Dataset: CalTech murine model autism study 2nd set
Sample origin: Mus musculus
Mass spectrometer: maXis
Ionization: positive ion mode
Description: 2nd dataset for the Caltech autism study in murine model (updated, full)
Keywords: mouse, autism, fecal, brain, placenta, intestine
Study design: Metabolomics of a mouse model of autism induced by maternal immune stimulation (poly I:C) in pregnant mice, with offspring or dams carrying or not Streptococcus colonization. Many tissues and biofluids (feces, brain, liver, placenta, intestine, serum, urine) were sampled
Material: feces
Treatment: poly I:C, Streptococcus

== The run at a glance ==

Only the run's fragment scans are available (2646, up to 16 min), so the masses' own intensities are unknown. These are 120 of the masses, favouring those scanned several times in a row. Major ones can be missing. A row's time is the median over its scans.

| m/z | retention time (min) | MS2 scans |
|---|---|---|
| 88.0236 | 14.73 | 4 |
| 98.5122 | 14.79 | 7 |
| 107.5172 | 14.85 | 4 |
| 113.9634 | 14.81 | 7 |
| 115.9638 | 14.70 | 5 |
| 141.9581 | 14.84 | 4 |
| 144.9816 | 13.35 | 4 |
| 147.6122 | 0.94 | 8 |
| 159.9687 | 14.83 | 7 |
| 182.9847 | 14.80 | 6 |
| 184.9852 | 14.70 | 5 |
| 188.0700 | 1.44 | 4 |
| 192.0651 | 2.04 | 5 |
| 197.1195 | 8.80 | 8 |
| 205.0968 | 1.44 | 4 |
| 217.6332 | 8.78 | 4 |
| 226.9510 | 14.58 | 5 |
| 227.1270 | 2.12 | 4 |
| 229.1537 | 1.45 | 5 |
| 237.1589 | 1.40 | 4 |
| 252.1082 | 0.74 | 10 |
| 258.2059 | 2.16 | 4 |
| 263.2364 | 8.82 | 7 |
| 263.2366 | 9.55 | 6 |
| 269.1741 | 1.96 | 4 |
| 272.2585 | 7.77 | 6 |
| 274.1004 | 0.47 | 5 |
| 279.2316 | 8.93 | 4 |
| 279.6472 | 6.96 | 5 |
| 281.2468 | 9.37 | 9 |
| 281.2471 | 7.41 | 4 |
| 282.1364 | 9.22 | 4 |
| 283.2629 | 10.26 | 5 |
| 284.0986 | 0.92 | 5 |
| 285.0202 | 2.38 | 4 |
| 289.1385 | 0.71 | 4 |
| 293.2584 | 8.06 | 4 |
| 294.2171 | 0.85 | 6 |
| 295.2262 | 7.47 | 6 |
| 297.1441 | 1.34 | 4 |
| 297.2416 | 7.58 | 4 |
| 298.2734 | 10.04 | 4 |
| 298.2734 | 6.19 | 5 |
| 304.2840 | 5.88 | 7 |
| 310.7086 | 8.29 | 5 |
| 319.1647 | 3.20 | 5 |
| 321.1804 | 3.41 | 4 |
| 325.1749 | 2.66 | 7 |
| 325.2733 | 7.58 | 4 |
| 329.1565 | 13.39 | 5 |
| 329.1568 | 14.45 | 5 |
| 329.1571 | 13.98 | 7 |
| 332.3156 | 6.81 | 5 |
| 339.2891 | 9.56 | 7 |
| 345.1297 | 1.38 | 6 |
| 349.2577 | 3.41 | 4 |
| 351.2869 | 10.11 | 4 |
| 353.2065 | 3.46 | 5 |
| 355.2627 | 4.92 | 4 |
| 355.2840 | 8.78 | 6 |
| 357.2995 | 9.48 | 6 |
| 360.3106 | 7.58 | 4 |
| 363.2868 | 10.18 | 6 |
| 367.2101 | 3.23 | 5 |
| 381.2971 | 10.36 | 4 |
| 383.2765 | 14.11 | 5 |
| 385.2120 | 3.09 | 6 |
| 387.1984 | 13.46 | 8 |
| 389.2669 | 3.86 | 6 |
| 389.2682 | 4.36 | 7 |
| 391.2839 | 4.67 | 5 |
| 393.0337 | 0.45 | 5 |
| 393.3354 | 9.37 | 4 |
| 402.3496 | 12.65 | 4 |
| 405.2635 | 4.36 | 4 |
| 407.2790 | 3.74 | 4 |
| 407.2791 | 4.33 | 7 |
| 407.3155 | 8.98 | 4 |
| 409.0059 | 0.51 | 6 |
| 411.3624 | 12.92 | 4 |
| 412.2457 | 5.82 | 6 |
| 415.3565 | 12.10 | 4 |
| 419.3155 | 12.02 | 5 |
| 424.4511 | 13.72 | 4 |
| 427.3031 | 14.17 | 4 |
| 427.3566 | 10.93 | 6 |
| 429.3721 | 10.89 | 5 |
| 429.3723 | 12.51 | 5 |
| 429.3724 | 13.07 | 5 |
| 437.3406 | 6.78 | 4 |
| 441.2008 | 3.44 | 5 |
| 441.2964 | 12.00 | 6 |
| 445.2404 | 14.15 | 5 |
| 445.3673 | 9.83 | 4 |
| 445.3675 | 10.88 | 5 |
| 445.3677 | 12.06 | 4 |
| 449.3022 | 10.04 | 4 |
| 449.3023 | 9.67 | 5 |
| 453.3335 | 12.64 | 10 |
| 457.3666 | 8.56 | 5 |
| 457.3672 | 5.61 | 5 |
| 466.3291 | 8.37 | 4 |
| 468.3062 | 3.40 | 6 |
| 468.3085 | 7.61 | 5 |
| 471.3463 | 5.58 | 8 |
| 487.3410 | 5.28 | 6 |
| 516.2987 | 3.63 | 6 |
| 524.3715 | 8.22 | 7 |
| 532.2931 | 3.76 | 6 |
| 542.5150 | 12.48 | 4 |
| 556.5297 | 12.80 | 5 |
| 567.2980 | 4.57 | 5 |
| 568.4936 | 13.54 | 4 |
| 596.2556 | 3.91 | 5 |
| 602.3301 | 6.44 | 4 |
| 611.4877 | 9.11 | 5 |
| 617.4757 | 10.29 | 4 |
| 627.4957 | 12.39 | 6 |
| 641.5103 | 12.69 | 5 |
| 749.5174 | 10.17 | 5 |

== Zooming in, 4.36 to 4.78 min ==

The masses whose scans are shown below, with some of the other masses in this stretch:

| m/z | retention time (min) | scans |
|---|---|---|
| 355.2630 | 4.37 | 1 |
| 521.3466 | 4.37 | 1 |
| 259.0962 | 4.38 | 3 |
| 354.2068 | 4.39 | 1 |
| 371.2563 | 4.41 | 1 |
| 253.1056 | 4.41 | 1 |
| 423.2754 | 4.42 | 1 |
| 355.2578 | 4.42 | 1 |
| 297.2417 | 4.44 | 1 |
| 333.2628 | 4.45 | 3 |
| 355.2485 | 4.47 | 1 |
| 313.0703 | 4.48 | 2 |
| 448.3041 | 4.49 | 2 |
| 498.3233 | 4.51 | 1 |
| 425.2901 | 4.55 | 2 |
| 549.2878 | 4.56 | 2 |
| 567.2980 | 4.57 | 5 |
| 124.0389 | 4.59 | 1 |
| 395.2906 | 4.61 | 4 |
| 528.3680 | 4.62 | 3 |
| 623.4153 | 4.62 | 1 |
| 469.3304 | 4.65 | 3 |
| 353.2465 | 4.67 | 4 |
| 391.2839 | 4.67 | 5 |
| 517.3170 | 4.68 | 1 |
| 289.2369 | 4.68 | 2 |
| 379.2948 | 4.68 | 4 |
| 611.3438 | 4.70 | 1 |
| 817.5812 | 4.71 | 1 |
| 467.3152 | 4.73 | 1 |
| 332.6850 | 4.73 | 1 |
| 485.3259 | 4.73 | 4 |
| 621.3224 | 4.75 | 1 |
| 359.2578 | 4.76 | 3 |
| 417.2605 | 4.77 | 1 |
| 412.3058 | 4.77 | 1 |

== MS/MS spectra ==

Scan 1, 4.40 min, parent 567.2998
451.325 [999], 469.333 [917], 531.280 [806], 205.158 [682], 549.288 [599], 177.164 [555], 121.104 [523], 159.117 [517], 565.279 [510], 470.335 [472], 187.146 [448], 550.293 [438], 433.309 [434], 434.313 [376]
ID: Tentative composition C30H47O8S+. A better scan would help confirm this.

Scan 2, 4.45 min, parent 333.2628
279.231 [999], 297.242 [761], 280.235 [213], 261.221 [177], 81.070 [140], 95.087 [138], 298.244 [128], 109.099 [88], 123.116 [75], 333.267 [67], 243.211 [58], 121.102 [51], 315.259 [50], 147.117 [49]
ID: Likely formula C18H36O5 ([M+H]+, ion C18H37O5+). A better scan would help confirm this.
Peaks: 81.070 C6H9+; 123.116 C9H15+; 147.117 C11H15+; 243.211 C18H27+; 261.221 C18H29O+; 279.231 C18H31O2+ (loss of 3 H2O); 297.242 C18H33O3+ (loss of 2 H2O); 333.267 C18H37O5+ precursor

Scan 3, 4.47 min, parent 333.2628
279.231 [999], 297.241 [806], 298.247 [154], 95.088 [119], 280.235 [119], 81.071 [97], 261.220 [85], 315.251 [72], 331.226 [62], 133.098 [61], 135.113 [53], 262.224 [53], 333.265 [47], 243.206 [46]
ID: Likely formula C18H36O5 ([M+H]+, ion C18H37O5+). A better scan would help confirm this.
Peaks: 81.071 C6H9+; 261.220 C18H29O+; 279.231 C18H31O2+ (loss of 3 H2O); 297.241 C18H33O3+ (loss of 2 H2O); 315.251 C18H35O4+ (loss of H2O); 333.265 C18H37O5+ precursor

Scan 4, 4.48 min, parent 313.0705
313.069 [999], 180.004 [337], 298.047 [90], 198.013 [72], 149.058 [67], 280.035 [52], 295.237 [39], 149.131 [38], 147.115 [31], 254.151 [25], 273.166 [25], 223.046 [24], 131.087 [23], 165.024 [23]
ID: Tentative composition C17H13O6+.

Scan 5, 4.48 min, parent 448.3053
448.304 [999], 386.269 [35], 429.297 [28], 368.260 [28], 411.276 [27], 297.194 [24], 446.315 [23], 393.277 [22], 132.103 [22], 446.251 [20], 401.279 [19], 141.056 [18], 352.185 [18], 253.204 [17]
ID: Tentative composition C26H42NO5+.

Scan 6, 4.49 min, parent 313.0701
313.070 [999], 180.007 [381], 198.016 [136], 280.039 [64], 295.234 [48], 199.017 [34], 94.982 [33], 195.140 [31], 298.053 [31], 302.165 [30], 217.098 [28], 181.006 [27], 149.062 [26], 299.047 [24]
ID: Tentative composition C17H13O6+.

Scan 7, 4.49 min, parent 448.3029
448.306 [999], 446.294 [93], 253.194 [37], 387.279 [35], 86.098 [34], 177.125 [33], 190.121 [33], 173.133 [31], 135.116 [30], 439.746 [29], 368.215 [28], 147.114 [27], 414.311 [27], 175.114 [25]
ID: Tentative composition C26H42NO5+. A better scan would help confirm this.

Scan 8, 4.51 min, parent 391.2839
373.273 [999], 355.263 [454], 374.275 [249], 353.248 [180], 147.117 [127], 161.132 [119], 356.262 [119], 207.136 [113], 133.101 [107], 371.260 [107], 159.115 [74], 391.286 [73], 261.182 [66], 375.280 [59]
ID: Ion formula C24H39O4+; adduct and structure open. Likely class: Steroids and steroid derivatives.
Structure candidates, most likely first: 3beta-Hydroxy-11-oxo-5beta-cholan-24-oic Acid, CC(CCC(=O)O)C1CCC2C3CCC4CC(O)CCC4(C)C3C(=O)CC12C as [M+H]+ 6%; cholic acid, CC(CCC(=O)O)C1CCC2C3C(O)CC4CC(O)CCC4(C)C3CC(O)C12C as [M+H-H2O]+ 4%; 3a,7k-chenodeoxy-cholic-acid, CC(CCC(=O)O)C1CCC2C3C(=O)CC4CC(O)CCC4(C)C3CCC12C as [M+H]+ 4%; none of these 86%
Peaks: 133.101 C10H13+; 147.117 C11H15+; 161.132 C12H17+; 355.263 C24H35O2+ (loss of 2 H2O); 373.273 C24H37O3+ (loss of H2O)

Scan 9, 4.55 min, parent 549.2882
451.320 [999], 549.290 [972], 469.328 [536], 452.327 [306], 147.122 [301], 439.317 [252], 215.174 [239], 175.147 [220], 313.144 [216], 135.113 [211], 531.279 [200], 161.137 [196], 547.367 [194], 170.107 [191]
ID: Tentative composition C30H45O7S+.

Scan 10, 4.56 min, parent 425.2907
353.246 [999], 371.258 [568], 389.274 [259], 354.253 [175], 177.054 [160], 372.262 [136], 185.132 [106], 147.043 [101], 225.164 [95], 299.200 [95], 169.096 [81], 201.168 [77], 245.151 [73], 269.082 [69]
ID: Likely formula C24H40O6 ([M+H]+, ion C24H41O6+). Likely class: Steroids and steroid derivatives.
Peaks: 177.054 C10H9O3+; 185.132 C14H17+; 225.164 C17H21+; 353.246 C24H33O2+; 371.258 C24H35O3+ (loss of 3 H2O)

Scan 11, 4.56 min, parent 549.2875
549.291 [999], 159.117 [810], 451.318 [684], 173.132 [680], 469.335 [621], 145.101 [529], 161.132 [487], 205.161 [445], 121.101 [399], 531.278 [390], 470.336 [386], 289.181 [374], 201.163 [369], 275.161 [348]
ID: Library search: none. No confident formula. Neutral losses: H2O to 531.278. Fragments with one fitting formula: 173.132 C13H17+, 159.117 C12H15+, 145.101 C11H13+, 121.101 C9H13+.

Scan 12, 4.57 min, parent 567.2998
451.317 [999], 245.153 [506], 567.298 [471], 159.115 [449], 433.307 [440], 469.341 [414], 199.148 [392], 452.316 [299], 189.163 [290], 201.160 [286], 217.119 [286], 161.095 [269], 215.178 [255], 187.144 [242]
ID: Tentative composition C30H47O8S+. A better scan would help confirm this.

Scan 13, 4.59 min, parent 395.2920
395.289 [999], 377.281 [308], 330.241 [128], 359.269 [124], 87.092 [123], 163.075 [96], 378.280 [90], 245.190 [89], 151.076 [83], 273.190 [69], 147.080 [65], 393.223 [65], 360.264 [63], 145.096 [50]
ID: Tentative composition C22H39N2O4+. A better scan would help confirm this.
Peaks: 87.092 C4H11N2+; 145.096 C6H13N2O2+; 147.080 C10H11O+; 151.076 C9H11O2+; 163.075 C10H11O2+; 245.190 C17H25O+; 359.269 C22H35N2O2+ (loss of 2 H2O); 377.281 C22H37N2O3+ (loss of H2O); 395.289 C22H39N2O4+ precursor

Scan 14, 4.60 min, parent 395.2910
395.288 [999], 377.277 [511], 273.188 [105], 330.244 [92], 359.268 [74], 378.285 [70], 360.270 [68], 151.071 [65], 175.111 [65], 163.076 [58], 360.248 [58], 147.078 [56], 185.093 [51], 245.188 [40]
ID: Tentative composition C22H39N2O4+. A better scan would help confirm this.

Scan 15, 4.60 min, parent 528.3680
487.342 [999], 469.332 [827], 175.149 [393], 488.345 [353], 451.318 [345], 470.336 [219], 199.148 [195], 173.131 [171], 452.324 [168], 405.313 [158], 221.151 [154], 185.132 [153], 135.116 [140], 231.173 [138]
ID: Tentative composition C32H50NO5+.
Peaks: 135.116 C10H15+; 173.131 C13H17+; 185.132 C14H17+; 199.148 C15H19+; 231.173 C16H23O+; 405.313 C29H41O+; 469.332 C30H45O4+ (loss of C2H5NO); 487.342 C30H47O5+ (loss of C2H3N)

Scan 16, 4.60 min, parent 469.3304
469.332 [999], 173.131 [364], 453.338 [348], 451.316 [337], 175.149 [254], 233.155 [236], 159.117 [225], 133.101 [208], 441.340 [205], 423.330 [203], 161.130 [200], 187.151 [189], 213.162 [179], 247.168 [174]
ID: Ion formula C30H45O4+; adduct and structure open.

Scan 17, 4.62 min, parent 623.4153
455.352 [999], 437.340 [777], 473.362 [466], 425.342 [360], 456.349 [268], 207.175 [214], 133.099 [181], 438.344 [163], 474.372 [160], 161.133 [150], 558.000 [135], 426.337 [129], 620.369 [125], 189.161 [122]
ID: Ion formula C35H59O9+; adduct and structure open.
Peaks: 161.133 C12H17+; 425.342 C29H45O2+; 455.352 C30H47O3+; 473.362 C30H49O4+; 474.372 C30H50O4+•

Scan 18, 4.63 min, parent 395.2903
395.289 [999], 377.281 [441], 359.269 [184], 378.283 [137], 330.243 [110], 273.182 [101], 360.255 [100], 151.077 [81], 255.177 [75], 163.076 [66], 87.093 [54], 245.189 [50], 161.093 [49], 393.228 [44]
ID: Tentative composition C22H39N2O4+. A better scan would help confirm this.

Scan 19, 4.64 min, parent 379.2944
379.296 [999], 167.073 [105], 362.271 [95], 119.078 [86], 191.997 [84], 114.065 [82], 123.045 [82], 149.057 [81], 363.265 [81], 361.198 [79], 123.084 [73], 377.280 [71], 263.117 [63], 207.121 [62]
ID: Tentative composition C22H39N2O3+. A better scan would help confirm this.

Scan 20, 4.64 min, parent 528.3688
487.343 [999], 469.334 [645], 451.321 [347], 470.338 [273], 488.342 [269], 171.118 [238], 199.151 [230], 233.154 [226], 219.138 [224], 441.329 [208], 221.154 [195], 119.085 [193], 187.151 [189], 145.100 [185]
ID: Tentative composition C32H50NO5+. Another ion of the same compound would help confirm this.

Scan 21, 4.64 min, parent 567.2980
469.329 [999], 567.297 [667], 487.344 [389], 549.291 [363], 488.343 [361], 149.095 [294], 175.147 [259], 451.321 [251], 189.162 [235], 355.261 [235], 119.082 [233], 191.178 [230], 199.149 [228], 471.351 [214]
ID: Tentative composition C30H47O8S+.

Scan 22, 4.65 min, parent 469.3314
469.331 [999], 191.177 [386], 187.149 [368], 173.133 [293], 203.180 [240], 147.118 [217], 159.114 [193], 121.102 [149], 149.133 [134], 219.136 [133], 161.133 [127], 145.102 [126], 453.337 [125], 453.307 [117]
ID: Tentative composition C30H45O4+.

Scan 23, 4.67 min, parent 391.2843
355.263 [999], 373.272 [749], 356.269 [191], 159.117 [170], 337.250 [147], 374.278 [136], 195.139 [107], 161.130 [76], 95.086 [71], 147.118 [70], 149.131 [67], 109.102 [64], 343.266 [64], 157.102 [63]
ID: [M+H-H2O]+ of C24H40O5; probably cholic acid, CC(CCC(=O)O)C1CCC2C3C(O)CC4CC(O)CCC4(C)C3CC(O)C12C or a near isomer. Likely class: Steroids and steroid derivatives.
Structure candidates, most likely first: cholic acid, CC(CCC(=O)O)C1CCC2C3C(O)CC4CC(O)CCC4(C)C3CC(O)C12C as [M+H-H2O]+ 18%; CC(CCC(=O)O)C1CCC2C3CCC4CC(O)CCC4(C)C34OC4CC12C as [M+H]+ 4%; 3beta-Hydroxy-11-oxo-5beta-cholan-24-oic Acid, CC(CCC(=O)O)C1CCC2C3CCC4CC(O)CCC4(C)C3C(=O)CC12C as [M+H]+ 4%; CC(CCC(=O)O)C1CCC2C3C(O)CC4CC(O)CCC4(C)C3C(O)CC12C as [M+H-H2O]+ 4%; 3alpha,12alpha,15alpha-Trihydroxy-5beta-cholan-24-oic Acid, CC(CCC(=O)O)C1CC(O)C2C3CCC4CC(O)CCC4(C)C3CC(O)C12C as [M+H-H2O]+ 4%; none of these 66%
Peaks: 95.086 C7H11+; 109.102 C8H13+; 157.102 C12H13+; 159.117 C12H15+; 355.263 C24H35O2+ (loss of 2 H2O); 373.272 C24H37O3+ (loss of H2O)

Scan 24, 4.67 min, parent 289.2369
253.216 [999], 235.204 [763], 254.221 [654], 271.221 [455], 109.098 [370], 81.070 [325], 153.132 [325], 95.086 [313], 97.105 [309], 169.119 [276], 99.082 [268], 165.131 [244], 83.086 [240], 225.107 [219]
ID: Ion formula C16H33O4+; adduct and structure open. Some main peaks are unassigned, so the spectrum may be mixed.

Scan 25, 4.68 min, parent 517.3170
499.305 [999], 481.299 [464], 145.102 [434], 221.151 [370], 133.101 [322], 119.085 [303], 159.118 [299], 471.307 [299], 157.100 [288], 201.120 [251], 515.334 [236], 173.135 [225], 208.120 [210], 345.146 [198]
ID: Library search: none. No confident formula. Neutral losses: H2O to 499.305. Fragments with one fitting formula: 157.100 C12H13+, 145.102 C11H13+, 133.101 C10H13+, 119.085 C9H11+.

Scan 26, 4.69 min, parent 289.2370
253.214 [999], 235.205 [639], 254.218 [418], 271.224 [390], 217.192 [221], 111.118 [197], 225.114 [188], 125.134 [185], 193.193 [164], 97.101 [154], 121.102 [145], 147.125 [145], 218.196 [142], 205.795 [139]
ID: Tentative composition C16H33O4+.

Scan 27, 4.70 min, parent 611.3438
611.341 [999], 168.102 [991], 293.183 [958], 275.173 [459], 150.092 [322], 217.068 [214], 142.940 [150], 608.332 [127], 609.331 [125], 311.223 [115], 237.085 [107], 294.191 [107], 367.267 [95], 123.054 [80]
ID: Likely formula C33H46N4O7 ([M+H]+, ion C33H47N4O7+). Likely class: Tetrapyrroles and derivatives. A better scan would help confirm this.
Peaks: 150.092 C9H12NO+; 168.102 C9H14NO2+; 294.191 C13H28NO6+; 311.223 C19H27N4+; 611.341 C33H47N4O7+ precursor

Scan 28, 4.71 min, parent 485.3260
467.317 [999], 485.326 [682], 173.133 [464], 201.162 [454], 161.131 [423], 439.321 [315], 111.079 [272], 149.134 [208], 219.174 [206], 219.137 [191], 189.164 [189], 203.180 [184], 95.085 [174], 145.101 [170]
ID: Likely formula C30H44O5 ([M+H]+, ion C30H45O5+).

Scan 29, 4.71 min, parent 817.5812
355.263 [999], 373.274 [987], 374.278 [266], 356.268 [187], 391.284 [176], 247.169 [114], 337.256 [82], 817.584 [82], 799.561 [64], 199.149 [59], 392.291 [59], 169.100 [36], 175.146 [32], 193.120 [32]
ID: Comes out with scan 23, and together they fit one molecule, C24H40O5, as [M+H-H2O]+ there and [2M+H]+ here. The ion is then C48H81O10+.
Peaks: 199.149 C15H19+; 247.169 C16H23O2+; 355.263 C24H35O2+; 373.274 C24H37O3+; 391.284 C24H39O4+; 817.584 C48H81O10+ precursor

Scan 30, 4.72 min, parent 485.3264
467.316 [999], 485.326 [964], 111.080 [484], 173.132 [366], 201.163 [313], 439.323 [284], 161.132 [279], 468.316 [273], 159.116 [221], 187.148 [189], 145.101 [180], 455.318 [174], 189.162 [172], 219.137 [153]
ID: Likely formula C30H44O5 ([M+H]+, ion C30H45O5+). Likely class: Prenol lipids.
Peaks: 111.080 C7H11O+; 145.101 C11H13+; 159.116 C12H15+; 161.132 C12H17+; 173.132 C13H17+; 187.148 C14H19+; 201.163 C15H21+; 219.137 C14H19O2+; 467.316 C30H43O4+ (loss of H2O); 485.326 C30H45O5+ precursor

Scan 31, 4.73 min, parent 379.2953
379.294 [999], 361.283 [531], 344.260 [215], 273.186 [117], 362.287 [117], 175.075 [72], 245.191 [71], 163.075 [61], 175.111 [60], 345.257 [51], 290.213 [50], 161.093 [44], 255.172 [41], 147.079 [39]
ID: Tentative composition C22H39N2O3+. A better scan would help confirm this.

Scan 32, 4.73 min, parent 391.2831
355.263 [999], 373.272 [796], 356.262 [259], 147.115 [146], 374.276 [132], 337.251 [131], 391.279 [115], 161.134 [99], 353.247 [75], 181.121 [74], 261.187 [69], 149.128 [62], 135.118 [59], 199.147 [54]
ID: Ion formula C24H39O4+; adduct and structure open. A better scan would help confirm this.
Peaks: 199.147 C15H19+; 337.251 C24H33O+ (loss of 3 H2O); 355.263 C24H35O2+ (loss of 2 H2O); 373.272 C24H37O3+ (loss of H2O)

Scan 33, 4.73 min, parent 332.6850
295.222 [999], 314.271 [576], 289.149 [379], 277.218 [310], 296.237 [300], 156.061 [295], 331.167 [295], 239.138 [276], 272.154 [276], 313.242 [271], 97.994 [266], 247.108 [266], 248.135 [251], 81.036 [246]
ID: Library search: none. No confident formula.

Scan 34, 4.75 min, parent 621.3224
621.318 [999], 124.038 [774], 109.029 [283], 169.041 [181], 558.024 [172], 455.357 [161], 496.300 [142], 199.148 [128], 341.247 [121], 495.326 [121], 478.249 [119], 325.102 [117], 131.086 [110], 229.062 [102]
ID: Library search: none. No confident formula. Fragments with one fitting formula: 109.029 C6H5O2+.

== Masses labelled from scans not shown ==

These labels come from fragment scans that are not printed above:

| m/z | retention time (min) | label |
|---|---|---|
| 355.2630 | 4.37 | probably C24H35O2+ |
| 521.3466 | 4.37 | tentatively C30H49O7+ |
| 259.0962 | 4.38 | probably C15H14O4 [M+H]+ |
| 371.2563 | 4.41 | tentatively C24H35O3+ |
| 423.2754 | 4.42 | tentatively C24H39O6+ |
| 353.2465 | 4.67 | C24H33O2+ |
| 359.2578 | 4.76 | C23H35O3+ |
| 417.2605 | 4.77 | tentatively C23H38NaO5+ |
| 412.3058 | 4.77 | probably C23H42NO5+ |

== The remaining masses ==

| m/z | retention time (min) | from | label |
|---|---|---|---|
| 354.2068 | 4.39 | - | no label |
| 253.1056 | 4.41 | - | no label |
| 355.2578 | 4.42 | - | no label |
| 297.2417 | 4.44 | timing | probably [M+H-2H2O]+ of the molecule that gives 333.2628 (C18H36O5) |
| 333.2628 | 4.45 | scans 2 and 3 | probably C18H36O5 [M+H]+ |
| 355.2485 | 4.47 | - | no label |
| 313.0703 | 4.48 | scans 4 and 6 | tentatively C17H13O6+ |
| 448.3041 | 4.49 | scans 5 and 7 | tentatively C26H42NO5+ |
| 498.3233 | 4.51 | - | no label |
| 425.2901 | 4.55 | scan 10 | probably C24H40O6 [M+H]+ |
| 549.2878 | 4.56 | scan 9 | tentatively C30H45O7S+ |
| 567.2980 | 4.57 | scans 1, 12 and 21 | tentatively C30H47O8S+ |
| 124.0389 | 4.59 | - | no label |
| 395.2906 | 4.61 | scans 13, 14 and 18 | tentatively C22H39N2O4+ |
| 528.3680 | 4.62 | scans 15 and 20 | tentatively C32H50NO5+ |
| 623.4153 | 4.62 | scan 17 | C35H59O9+ |
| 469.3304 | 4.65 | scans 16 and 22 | probably C30H45O4+ |
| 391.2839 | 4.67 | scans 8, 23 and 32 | likely cholic acid or an isomer, C24H40O5 [M+H-H2O]+ |
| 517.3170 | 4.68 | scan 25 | no label |
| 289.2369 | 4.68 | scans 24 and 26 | probably C16H33O4+ (the spectrum may be mixed) |
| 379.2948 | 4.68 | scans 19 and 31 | tentatively C22H39N2O3+ |
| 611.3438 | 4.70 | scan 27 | probably C33H46N4O7 [M+H]+ |
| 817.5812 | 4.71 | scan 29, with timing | probably [2M+H]+ of the molecule that gives 391.2839 (likely cholic acid or an isomer) |
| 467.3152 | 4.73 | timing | probably [M+H-H2O]+ of the molecule that gives 485.3259 (C30H44O5) |
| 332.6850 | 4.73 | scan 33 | no label |
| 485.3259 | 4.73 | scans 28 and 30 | probably C30H44O5 [M+H]+ |
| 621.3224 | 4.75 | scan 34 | no label |

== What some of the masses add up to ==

- At 4.45 min, 2 masses probably come from one molecule, C18H36O5: 333.2628 [M+H]+ and 297.2417 [M+H-2H2O]+.
- At 4.67 min, 2 masses probably come from one molecule, likely cholic acid or an isomer (C24H40O5): 391.2839 [M+H-H2O]+ and 817.5812 [2M+H]+.
- At 4.73 min, 2 masses probably come from one molecule, C30H44O5: 485.3259 [M+H]+ and 467.3152 [M+H-H2O]+.